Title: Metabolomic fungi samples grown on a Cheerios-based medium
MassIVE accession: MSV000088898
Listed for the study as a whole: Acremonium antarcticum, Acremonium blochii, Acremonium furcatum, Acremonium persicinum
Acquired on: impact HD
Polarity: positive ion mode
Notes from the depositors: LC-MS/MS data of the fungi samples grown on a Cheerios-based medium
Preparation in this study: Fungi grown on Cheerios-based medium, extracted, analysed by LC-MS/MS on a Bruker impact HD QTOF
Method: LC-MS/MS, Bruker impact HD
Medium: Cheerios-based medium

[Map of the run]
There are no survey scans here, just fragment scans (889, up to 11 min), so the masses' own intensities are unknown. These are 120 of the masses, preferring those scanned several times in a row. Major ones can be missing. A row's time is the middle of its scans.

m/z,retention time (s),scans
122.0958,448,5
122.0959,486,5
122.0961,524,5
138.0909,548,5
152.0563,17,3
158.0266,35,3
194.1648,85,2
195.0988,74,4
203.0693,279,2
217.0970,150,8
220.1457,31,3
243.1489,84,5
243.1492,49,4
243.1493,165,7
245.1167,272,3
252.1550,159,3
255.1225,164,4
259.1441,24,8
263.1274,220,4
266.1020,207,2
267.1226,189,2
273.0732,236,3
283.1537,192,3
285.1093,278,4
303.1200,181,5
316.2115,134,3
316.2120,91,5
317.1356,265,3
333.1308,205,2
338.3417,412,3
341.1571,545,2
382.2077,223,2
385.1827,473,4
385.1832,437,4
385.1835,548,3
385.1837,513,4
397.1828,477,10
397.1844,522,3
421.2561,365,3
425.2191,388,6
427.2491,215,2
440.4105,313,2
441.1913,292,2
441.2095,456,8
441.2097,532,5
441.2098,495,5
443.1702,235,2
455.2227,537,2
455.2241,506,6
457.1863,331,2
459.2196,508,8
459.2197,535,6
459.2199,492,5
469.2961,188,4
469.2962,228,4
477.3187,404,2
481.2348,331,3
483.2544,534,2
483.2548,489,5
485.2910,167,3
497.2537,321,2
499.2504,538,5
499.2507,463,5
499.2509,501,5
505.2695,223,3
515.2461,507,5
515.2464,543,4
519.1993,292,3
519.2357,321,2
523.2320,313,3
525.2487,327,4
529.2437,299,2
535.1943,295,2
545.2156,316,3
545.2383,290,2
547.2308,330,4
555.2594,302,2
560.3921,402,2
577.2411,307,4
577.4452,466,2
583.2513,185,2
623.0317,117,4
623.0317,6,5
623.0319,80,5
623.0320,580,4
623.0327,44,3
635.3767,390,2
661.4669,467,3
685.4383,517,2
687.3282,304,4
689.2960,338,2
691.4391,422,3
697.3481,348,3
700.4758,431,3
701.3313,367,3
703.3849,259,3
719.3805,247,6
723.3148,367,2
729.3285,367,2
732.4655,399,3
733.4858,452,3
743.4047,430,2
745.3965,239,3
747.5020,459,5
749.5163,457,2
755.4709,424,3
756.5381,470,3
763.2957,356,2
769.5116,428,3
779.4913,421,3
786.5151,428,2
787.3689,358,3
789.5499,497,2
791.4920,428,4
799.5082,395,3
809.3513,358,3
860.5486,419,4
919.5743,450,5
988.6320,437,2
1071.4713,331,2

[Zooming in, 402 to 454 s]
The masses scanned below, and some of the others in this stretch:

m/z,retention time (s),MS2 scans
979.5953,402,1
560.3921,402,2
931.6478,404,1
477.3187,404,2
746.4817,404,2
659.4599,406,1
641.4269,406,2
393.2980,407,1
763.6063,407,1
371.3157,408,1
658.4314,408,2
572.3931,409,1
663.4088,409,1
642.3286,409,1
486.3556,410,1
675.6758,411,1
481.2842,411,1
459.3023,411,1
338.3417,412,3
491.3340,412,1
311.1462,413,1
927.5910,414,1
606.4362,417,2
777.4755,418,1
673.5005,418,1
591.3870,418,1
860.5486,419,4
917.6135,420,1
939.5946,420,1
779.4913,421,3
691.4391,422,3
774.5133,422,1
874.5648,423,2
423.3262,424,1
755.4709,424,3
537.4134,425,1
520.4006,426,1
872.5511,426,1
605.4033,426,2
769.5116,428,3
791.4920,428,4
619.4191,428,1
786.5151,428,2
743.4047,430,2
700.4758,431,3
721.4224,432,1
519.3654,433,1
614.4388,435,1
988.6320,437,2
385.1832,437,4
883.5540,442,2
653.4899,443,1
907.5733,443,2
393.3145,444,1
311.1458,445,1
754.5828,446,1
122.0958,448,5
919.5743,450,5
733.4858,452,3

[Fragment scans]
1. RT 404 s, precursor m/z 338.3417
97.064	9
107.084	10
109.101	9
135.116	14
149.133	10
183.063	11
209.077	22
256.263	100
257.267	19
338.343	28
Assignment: C22H44NO+; most likely C22H43NO as [M+H]+. No structure assigned. Estimated probability 0.73.
Peaks:
m/z 338.343 C22H44NO+ (precursor)
m/z 256.263 C16H34NO+
m/z 149.133 C11H17+
m/z 135.116 C10H15+
m/z 109.101 C8H13+
m/z 107.084 C8H11+
m/z 97.064 C6H9O+

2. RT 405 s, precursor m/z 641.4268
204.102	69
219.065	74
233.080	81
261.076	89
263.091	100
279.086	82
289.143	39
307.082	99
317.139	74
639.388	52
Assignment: Best ion formula, uncertain: C35H61O10+. Another ion of the same compound would help confirm this. Estimated probability 0.58.
Peaks:
m/z 317.139 C18H21O5+
m/z 307.082 C15H15O7+
m/z 289.143 C17H21O4+
m/z 279.086 C14H15O6+
m/z 263.091 C14H15O5+
m/z 261.076 C14H13O5+
m/z 233.080 C13H13O4+
m/z 219.065 C12H11O4+

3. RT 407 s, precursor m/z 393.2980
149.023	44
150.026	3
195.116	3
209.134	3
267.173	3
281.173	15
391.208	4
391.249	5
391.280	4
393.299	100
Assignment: Best ion formula, uncertain: C22H42NaO4+.

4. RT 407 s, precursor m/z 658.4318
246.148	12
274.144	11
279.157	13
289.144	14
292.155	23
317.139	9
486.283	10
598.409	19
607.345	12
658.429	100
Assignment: Neutral losses: C2H4O2 to 598.409. Ranked ion formulas (unconfirmed): C38H60NO8+ 0.53. If right, neutral C38H59NO8, [M+H]+. Assuming C38H60NO8+: fragments: 598.409 C36H56NO6+, 486.283 C28H40NO6+, 317.139 C18H21O5+, 292.155 C16H22NO4+, 289.144 C17H21O4+, 279.157 C16H23O4+, 274.144 C16H20NO3+, 246.148 C15H20NO2+. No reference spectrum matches.

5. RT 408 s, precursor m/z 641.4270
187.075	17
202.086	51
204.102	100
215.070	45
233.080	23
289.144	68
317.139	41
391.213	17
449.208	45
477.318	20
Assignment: Best ion formula, uncertain: C35H61O10+. Another ion of the same compound would help confirm this.

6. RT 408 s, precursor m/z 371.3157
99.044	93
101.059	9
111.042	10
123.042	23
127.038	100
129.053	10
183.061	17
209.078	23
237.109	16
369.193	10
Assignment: Best ion formula, uncertain: C22H43O4+. Estimated probability 0.84.
Peaks:
m/z 127.038 C6H7O3+
m/z 101.059 C5H9O2+
m/z 99.044 C5H7O2+

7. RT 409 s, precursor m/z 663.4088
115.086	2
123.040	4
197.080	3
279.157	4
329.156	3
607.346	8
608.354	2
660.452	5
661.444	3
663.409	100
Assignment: C35H60NaO10+; most likely C35H60O10 as [M+Na]+. No structure assigned. This scan alone may not settle the call. Estimated probability 0.72.
Peaks:
m/z 663.409 C35H60NaO10+ (precursor)
m/z 608.354 C31H53NaO10+•
m/z 607.346 C31H52NaO10+
m/z 329.156 C14H26NaO7+
m/z 197.080 C10H13O4+

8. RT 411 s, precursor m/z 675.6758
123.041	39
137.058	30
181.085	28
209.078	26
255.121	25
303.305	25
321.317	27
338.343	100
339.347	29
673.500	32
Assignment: Appears at about the same time as scan 1, and the two masses fit one molecule, C22H43NO, as [M+H]+ there and [2M+H]+ here. So this ion is probably C44H87N2O2+.

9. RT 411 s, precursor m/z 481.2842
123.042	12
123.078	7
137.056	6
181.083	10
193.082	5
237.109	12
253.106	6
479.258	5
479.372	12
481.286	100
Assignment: No confident formula. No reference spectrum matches.

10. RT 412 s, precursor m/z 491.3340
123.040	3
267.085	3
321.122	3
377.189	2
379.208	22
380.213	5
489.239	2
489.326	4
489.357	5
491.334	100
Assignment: Best ion formula, uncertain: C27H48NaO6+.

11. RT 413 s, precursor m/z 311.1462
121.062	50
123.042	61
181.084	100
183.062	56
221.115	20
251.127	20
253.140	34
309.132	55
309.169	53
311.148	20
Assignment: C14H24NaO6+; most likely C14H24O6 as [M+Na]+. No structure assigned. This scan alone may not settle the call. Estimated probability 0.81.
Peaks:
m/z 311.148 C14H24NaO6+ (precursor)
m/z 253.140 C12H22NaO4+
m/z 251.127 C14H19O4+
m/z 221.115 C11H18NaO3+
m/z 183.062 C7H12NaO4+
m/z 181.084 C8H14NaO3+
m/z 123.042 C5H8NaO2+
m/z 121.062 C6H10NaO+

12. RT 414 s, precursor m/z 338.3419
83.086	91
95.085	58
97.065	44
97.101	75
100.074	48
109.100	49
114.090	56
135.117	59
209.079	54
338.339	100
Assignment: C22H44NO+; most likely C22H43NO as [M+H]+. No structure assigned. Estimated probability 0.94.
Peaks:
m/z 338.339 C22H44NO+ (precursor)
m/z 135.117 C10H15+
m/z 114.090 C6H12NO+
m/z 109.100 C8H13+
m/z 97.101 C7H13+
m/z 97.065 C6H9O+
m/z 95.085 C7H11+
m/z 83.086 C6H11+

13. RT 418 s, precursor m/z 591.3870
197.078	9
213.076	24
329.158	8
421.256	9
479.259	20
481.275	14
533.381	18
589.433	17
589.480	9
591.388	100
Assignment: Ranked ion formulas (unconfirmed): C32H56NaO8+ 0.09. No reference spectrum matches.

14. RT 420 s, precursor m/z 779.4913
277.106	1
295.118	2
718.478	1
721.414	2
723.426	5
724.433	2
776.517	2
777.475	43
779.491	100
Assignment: Best ion formula, uncertain: C43H71O12+. Another ion of the same compound would help confirm this.

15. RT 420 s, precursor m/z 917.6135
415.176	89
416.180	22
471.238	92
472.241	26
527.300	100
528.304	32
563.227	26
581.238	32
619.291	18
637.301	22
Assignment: [M+H]+ of C56H84O10; best candidate, uncertain: CC(C)(C)c1cc(CCC(=O)OCC(CO)(COC(=O)CCc2cc(C(C)(C)C)c(O)c(C(C)(C)C)c2)COC(=O)CCc2cc(C(C)(C)C)c(O)c(C(C)(C)C)c2)cc(C(C)(C)C)c1O. This scan alone may not settle the call. Estimated probability 0.68.
Peaks:
m/z 637.301 C36H45O10+
m/z 619.291 C36H43O9+
m/z 581.238 C32H37O10+
m/z 563.227 C32H35O9+
m/z 527.300 C31H43O7+
m/z 471.238 C27H35O7+
m/z 415.176 C23H27O7+
Chance of each structure for C56H84O10 [M+H]+:
CC(C)(C)c1cc(CCC(=O)OCC(CO)(COC(=O)CCc2cc(C(C)(C)C)c(O)c(C(C)(C)C)c2)COC(=O)CCc2cc(C(C)(C)C)c(O)c(C(C)(C)C)c2)cc(C(C)(C)C)c1O (68%)
not listed (32%)

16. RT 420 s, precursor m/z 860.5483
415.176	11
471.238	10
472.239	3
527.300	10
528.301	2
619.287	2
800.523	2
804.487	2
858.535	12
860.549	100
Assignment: Neutral losses: C4H8 to 804.487, C2H4O2 to 800.523. No confident formula. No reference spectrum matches.

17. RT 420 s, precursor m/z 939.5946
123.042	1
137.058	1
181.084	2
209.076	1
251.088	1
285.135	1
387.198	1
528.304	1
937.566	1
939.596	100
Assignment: Elutes with scan 15, and the two masses fit one molecule, C56H84O10, as [M+H]+ there and [M+Na]+ here. So this ion is probably C56H84NaO10+.
Peaks:
m/z 939.596 C56H84NaO10+ (precursor)
m/z 387.198 C17H32NaO8+
m/z 251.088 C11H16NaO5+
m/z 137.058 C6H10NaO2+
m/z 123.042 C5H8NaO2+

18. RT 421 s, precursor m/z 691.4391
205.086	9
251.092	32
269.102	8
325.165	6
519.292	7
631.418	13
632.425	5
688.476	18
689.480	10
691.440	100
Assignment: C37H64NaO10+; most likely C37H64O10 as [M+Na]+. No structure assigned. Estimated probability 0.76.
Peaks:
m/z 691.440 C37H64NaO10+ (precursor)
m/z 519.292 C27H44NaO8+
m/z 325.165 C17H25O6+
m/z 269.102 C13H17O6+
m/z 251.092 C13H15O5+
m/z 205.086 C12H13O3+

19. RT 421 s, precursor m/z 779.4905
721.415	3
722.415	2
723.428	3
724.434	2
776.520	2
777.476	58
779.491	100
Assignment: Best ion formula, uncertain: C43H71O12+. Another ion of the same compound would help confirm this.

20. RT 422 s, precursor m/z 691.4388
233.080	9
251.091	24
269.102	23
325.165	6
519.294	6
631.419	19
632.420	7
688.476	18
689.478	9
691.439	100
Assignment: C37H64NaO10+; most likely C37H64O10 as [M+Na]+. No structure assigned. Estimated probability 0.76.
Peaks:
m/z 691.439 C37H64NaO10+ (precursor)
m/z 519.294 C27H44NaO8+
m/z 325.165 C17H25O6+
m/z 269.102 C13H17O6+
m/z 251.091 C13H15O5+
m/z 233.080 C13H13O4+

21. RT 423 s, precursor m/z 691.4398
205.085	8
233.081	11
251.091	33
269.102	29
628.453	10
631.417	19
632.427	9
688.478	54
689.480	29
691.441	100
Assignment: C37H64NaO10+; most likely C37H64O10 as [M+Na]+. No structure assigned. Estimated probability 0.75.
Peaks:
m/z 691.441 C37H64NaO10+ (precursor)
m/z 631.417 C35H60NaO8+
m/z 269.102 C13H17O6+
m/z 251.091 C13H15O5+
m/z 233.081 C13H13O4+
m/z 205.085 C12H13O3+

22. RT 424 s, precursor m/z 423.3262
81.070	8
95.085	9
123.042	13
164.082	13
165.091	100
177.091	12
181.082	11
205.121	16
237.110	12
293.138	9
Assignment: Best ion formula, uncertain: C29H43O2+. This spectrum alone may not be enough to confirm it. Estimated probability 0.73.
Peaks:
m/z 205.121 C13H17O2+
m/z 177.091 C11H13O2+
m/z 165.091 C10H13O2+
m/z 164.082 C10H12O2+•
m/z 95.085 C7H11+
m/z 81.070 C6H9+

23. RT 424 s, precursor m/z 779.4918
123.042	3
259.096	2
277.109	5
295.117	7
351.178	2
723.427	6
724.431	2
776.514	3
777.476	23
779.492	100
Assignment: Best ion formula, uncertain: C43H71O12+. Another ion of the same compound would help confirm this.

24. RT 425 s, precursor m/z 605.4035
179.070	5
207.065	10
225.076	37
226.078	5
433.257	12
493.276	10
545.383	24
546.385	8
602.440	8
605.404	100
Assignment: Best ion formula, uncertain: C33H58NaO8+. Estimated probability 0.58.
Peaks:
m/z 605.404 C33H58NaO8+ (precursor)
m/z 493.276 C25H42NaO8+
m/z 433.257 C23H38NaO6+
m/z 225.076 C11H13O5+
m/z 207.065 C11H11O4+
m/z 179.070 C10H11O3+

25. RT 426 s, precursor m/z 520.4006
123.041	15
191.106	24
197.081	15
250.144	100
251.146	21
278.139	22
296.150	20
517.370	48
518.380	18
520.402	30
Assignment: No confident formula. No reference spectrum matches.

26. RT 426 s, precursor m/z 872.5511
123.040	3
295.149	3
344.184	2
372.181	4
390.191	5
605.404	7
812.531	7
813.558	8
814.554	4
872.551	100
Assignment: Neutral losses: C2H4O2 to 812.531. No confident formula. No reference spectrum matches.

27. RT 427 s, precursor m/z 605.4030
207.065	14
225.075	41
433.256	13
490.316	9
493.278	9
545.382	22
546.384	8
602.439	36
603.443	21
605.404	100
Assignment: Best ion formula, uncertain: C33H58NaO8+. Estimated probability 0.58.
Peaks:
m/z 605.404 C33H58NaO8+ (precursor)
m/z 493.278 C25H42NaO8+
m/z 433.256 C23H38NaO6+
m/z 225.075 C11H13O5+
m/z 207.065 C11H11O4+

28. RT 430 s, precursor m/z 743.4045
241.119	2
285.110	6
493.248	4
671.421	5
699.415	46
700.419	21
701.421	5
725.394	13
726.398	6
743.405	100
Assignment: Neutral losses: H2O to 725.394, CO2 to 699.415. No confident formula. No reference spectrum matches.

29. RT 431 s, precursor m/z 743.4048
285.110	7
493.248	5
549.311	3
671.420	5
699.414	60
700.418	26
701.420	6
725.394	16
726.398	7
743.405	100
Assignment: Neutral losses: H2O to 725.394, CO2 to 699.414. No confident formula. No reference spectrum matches.

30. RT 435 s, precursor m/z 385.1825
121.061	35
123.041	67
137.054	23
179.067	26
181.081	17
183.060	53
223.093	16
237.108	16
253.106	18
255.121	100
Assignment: Best ion formula, uncertain: C17H30NaO8+. Estimated probability 0.60.
Peaks:
m/z 237.108 C11H18NaO4+
m/z 223.093 C10H16NaO4+
m/z 179.067 C8H12NaO3+
m/z 123.041 C5H8NaO2+

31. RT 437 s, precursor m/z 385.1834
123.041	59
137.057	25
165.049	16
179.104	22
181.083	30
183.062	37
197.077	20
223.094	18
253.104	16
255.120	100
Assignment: Best ion formula, uncertain: C17H30NaO8+. Estimated probability 0.60.
Peaks:
m/z 255.120 C11H20NaO5+
m/z 253.104 C11H18NaO5+
m/z 223.094 C10H16NaO4+
m/z 197.077 C8H14NaO4+
m/z 183.062 C7H12NaO4+
m/z 181.083 C8H14NaO3+
m/z 179.104 C9H16NaO2+
m/z 137.057 C6H10NaO2+
m/z 123.041 C5H8NaO2+

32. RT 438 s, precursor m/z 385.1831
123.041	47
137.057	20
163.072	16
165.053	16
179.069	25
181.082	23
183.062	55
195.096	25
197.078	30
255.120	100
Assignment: Best ion formula, uncertain: C17H30NaO8+. Estimated probability 0.60.
Peaks:
m/z 255.120 C11H20NaO5+
m/z 197.078 C8H14NaO4+
m/z 183.062 C7H12NaO4+
m/z 181.082 C8H14NaO3+
m/z 163.072 C8H12NaO2+
m/z 137.057 C6H10NaO2+
m/z 123.041 C5H8NaO2+

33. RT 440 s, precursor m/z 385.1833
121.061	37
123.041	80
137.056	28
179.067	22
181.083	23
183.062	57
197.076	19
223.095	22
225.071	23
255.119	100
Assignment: Best ion formula, uncertain: C17H30NaO8+. Estimated probability 0.60.
Peaks:
m/z 255.119 C11H20NaO5+
m/z 183.062 C7H12NaO4+
m/z 181.083 C8H14NaO3+
m/z 179.067 C8H12NaO3+
m/z 123.041 C5H8NaO2+
m/z 121.061 C6H10NaO+

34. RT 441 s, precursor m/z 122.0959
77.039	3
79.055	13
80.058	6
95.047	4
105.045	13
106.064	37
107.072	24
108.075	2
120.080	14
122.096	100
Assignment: C8H12N+; most likely C8H11N as [M+H]+. No structure assigned. Estimated probability 1.00.
Peaks:
m/z 122.096 C8H12N+ (precursor)
m/z 107.072 C7H9N+•
m/z 106.064 C7H8N+
m/z 77.039 C6H5+
Chance of each structure for C8H11N [M+H]+:
2,4,6-Trimethylpyridine, Cc1cc(C)nc(C)c1 (38%)
2,3,6-trimethylpyridine, Cc1ccc(C)c(C)n1 (4%)
not listed (58%)

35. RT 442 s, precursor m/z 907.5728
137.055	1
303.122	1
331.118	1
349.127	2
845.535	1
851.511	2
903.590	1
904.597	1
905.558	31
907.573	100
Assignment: Best ion formula, uncertain: C48H84NaO14+. This scan alone may not settle the call.

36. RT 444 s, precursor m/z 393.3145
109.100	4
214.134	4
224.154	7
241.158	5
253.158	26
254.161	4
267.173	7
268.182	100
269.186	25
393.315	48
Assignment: Best ion formula, uncertain: C28H41O+. This scan alone may not settle the call. Estimated probability 0.72.
Peaks:
m/z 393.315 C28H41O+ (precursor)
m/z 268.182 C19H24O+•
m/z 267.173 C19H23O+
m/z 253.158 C18H21O+
m/z 241.158 C17H21O+
m/z 109.100 C8H13+

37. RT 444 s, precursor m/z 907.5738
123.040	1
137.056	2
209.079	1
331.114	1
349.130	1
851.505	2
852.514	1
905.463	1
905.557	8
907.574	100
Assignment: Best ion formula, uncertain: C48H84NaO14+. This scan alone may not settle the call.

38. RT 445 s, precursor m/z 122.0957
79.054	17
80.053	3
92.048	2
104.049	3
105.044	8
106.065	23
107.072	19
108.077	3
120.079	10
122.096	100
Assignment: C8H12N+; most likely C8H11N as [M+H]+. No structure assigned. Estimated probability 0.89.
Peaks:
m/z 122.096 C8H12N+ (precursor)
m/z 107.072 C7H9N+•
m/z 106.065 C7H8N+
m/z 79.054 C6H7+
Chance of each structure for C8H11N [M+H]+:
2,4,6-Trimethylpyridine, Cc1cc(C)nc(C)c1 (21%)
3,5-Xylidine, Cc1cc(C)cc(N)c1 (4%)
2,3-Xylidine, Cc1cccc(N)c1C (3%)
2,4-Dimethylaniline, Cc1ccc(N)c(C)c1 (3%)
not listed (69%)

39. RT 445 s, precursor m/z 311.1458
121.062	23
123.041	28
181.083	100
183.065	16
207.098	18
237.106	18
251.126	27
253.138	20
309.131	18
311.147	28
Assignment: Best ion formula, uncertain: C14H24NaO6+. This spectrum alone may not be enough to confirm it. Estimated probability 0.67.
Peaks:
m/z 311.147 C14H24NaO6+ (precursor)
m/z 251.126 C12H20NaO4+
m/z 207.098 C10H16NaO3+
m/z 183.065 C9H11O4+
m/z 181.083 C8H14NaO3+
m/z 123.041 C5H8NaO2+
m/z 121.062 C6H10NaO+

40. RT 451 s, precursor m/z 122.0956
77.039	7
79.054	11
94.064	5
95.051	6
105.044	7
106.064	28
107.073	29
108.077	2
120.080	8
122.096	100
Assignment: C8H12N+; most likely C8H11N as [M+H]+. No structure assigned. Estimated probability 0.89.
Peaks:
m/z 122.096 C8H12N+ (precursor)
m/z 107.073 C7H9N+•
m/z 106.064 C7H8N+
m/z 79.054 C6H7+
m/z 77.039 C6H5+
Chance of each structure for C8H11N [M+H]+:
2,4,6-Trimethylpyridine, Cc1cc(C)nc(C)c1 (21%)
3,5-Xylidine, Cc1cc(C)cc(N)c1 (4%)
2,3-Xylidine, Cc1cccc(N)c1C (3%)
2,4-Dimethylaniline, Cc1ccc(N)c(C)c1 (3%)
not listed (69%)

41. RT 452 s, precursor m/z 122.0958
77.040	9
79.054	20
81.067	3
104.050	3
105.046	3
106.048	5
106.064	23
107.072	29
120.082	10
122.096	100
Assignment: C8H12N+; most likely C8H11N as [M+H]+. No structure assigned. Estimated probability 0.88.
Peaks:
m/z 122.096 C8H12N+ (precursor)
m/z 107.072 C7H9N+•
m/z 106.064 C7H8N+
m/z 79.054 C6H7+
Chance of each structure for C8H11N [M+H]+:
2,4,6-Trimethylpyridine, Cc1cc(C)nc(C)c1 (21%)
3,5-Xylidine, Cc1cc(C)cc(N)c1 (4%)
2,3-Xylidine, Cc1cccc(N)c1C (3%)
2,4-Dimethylaniline, Cc1ccc(N)c(C)c1 (3%)
not listed (69%)

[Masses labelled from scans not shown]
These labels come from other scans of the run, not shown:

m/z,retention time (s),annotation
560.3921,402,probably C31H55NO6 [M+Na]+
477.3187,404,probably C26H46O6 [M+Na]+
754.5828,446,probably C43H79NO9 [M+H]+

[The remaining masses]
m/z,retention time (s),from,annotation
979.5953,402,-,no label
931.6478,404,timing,probably [2M+Na]+ of the molecule that gives 477.3187 (C26H46O6)
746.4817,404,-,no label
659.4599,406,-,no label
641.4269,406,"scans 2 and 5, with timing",probably [M+H]+ of the molecule that gives 663.4088 (C35H60O10)
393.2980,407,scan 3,tentatively C22H42NaO4+
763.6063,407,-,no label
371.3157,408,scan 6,tentatively C22H43O4+
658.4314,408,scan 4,no label
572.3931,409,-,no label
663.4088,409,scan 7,probably C35H60O10 [M+Na]+
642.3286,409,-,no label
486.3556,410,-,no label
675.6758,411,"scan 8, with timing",probably [2M+H]+ of the molecule that gives 338.3417 (C22H43NO)
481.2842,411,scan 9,no label
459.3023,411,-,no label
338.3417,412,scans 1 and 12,probably C22H43NO [M+H]+
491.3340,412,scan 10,tentatively C27H48NaO6+
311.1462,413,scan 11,probably C14H24O6 [M+Na]+
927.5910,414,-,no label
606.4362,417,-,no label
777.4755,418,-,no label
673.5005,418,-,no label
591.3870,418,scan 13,no label
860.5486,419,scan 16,no label
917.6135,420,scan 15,"tentatively CC(C)(C)c1cc(CCC(=O)OCC(CO)(COC(=O)CCc2cc(C(C)(C)C)c(O)c(C(C)(C)C)c2)COC(=O)CCc2cc(C(C)(C)C)c(O)c(C(C)(C)C)c2)cc(C(C)(C)C)c1O, C56H84O10 [M+H]+, usually a lab contaminant"
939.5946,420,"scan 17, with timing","probably [M+Na]+ of the molecule that gives 917.6135 (C56H84O10), usually a lab contaminant"
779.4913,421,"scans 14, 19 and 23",tentatively C43H71O12+
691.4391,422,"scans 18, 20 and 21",probably C37H64O10 [M+Na]+
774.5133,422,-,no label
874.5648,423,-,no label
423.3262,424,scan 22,tentatively C29H43O2+
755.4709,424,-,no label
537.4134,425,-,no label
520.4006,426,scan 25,no label
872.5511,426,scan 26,no label
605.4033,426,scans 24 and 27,tentatively C33H58NaO8+
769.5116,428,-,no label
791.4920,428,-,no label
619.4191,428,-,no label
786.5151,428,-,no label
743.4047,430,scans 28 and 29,no label
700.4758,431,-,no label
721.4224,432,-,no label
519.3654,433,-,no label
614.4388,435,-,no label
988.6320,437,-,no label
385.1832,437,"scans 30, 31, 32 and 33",tentatively C17H30NaO8+
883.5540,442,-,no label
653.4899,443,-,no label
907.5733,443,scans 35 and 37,tentatively C48H84NaO14+
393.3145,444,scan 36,tentatively C28H41O+
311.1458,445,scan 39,tentatively C14H24NaO6+
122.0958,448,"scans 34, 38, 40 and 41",probably C8H11N [M+H]+
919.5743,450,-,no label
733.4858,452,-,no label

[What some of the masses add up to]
- At 404 s, 2 masses probably come from one molecule, C26H46O6: 477.3187 [M+Na]+ and 931.6478 [2M+Na]+.
- At 409 s, 2 masses probably come from one molecule, C35H60O10: 663.4088 [M+Na]+ and 641.4269 [M+H]+.
- At 412 s, 2 masses probably come from one molecule, C22H43NO: 338.3417 [M+H]+ and 675.6758 [2M+H]+.
- At 420 s, 2 masses probably come from one molecule, tentatively CC(C)(C)c1cc(CCC(=O)OCC(CO)(COC(=O)CCc2cc(C(C)(C)C)c(O)c(C(C)(C)C)c2)COC(=O)CCc2cc(C(C)(C)C)c(O)c(C(C)(C)C)c2)cc(C(C)(C)C)c1O (C56H84O10), usually a lab contaminant: 917.6135 [M+H]+ and 939.5946 [M+Na]+.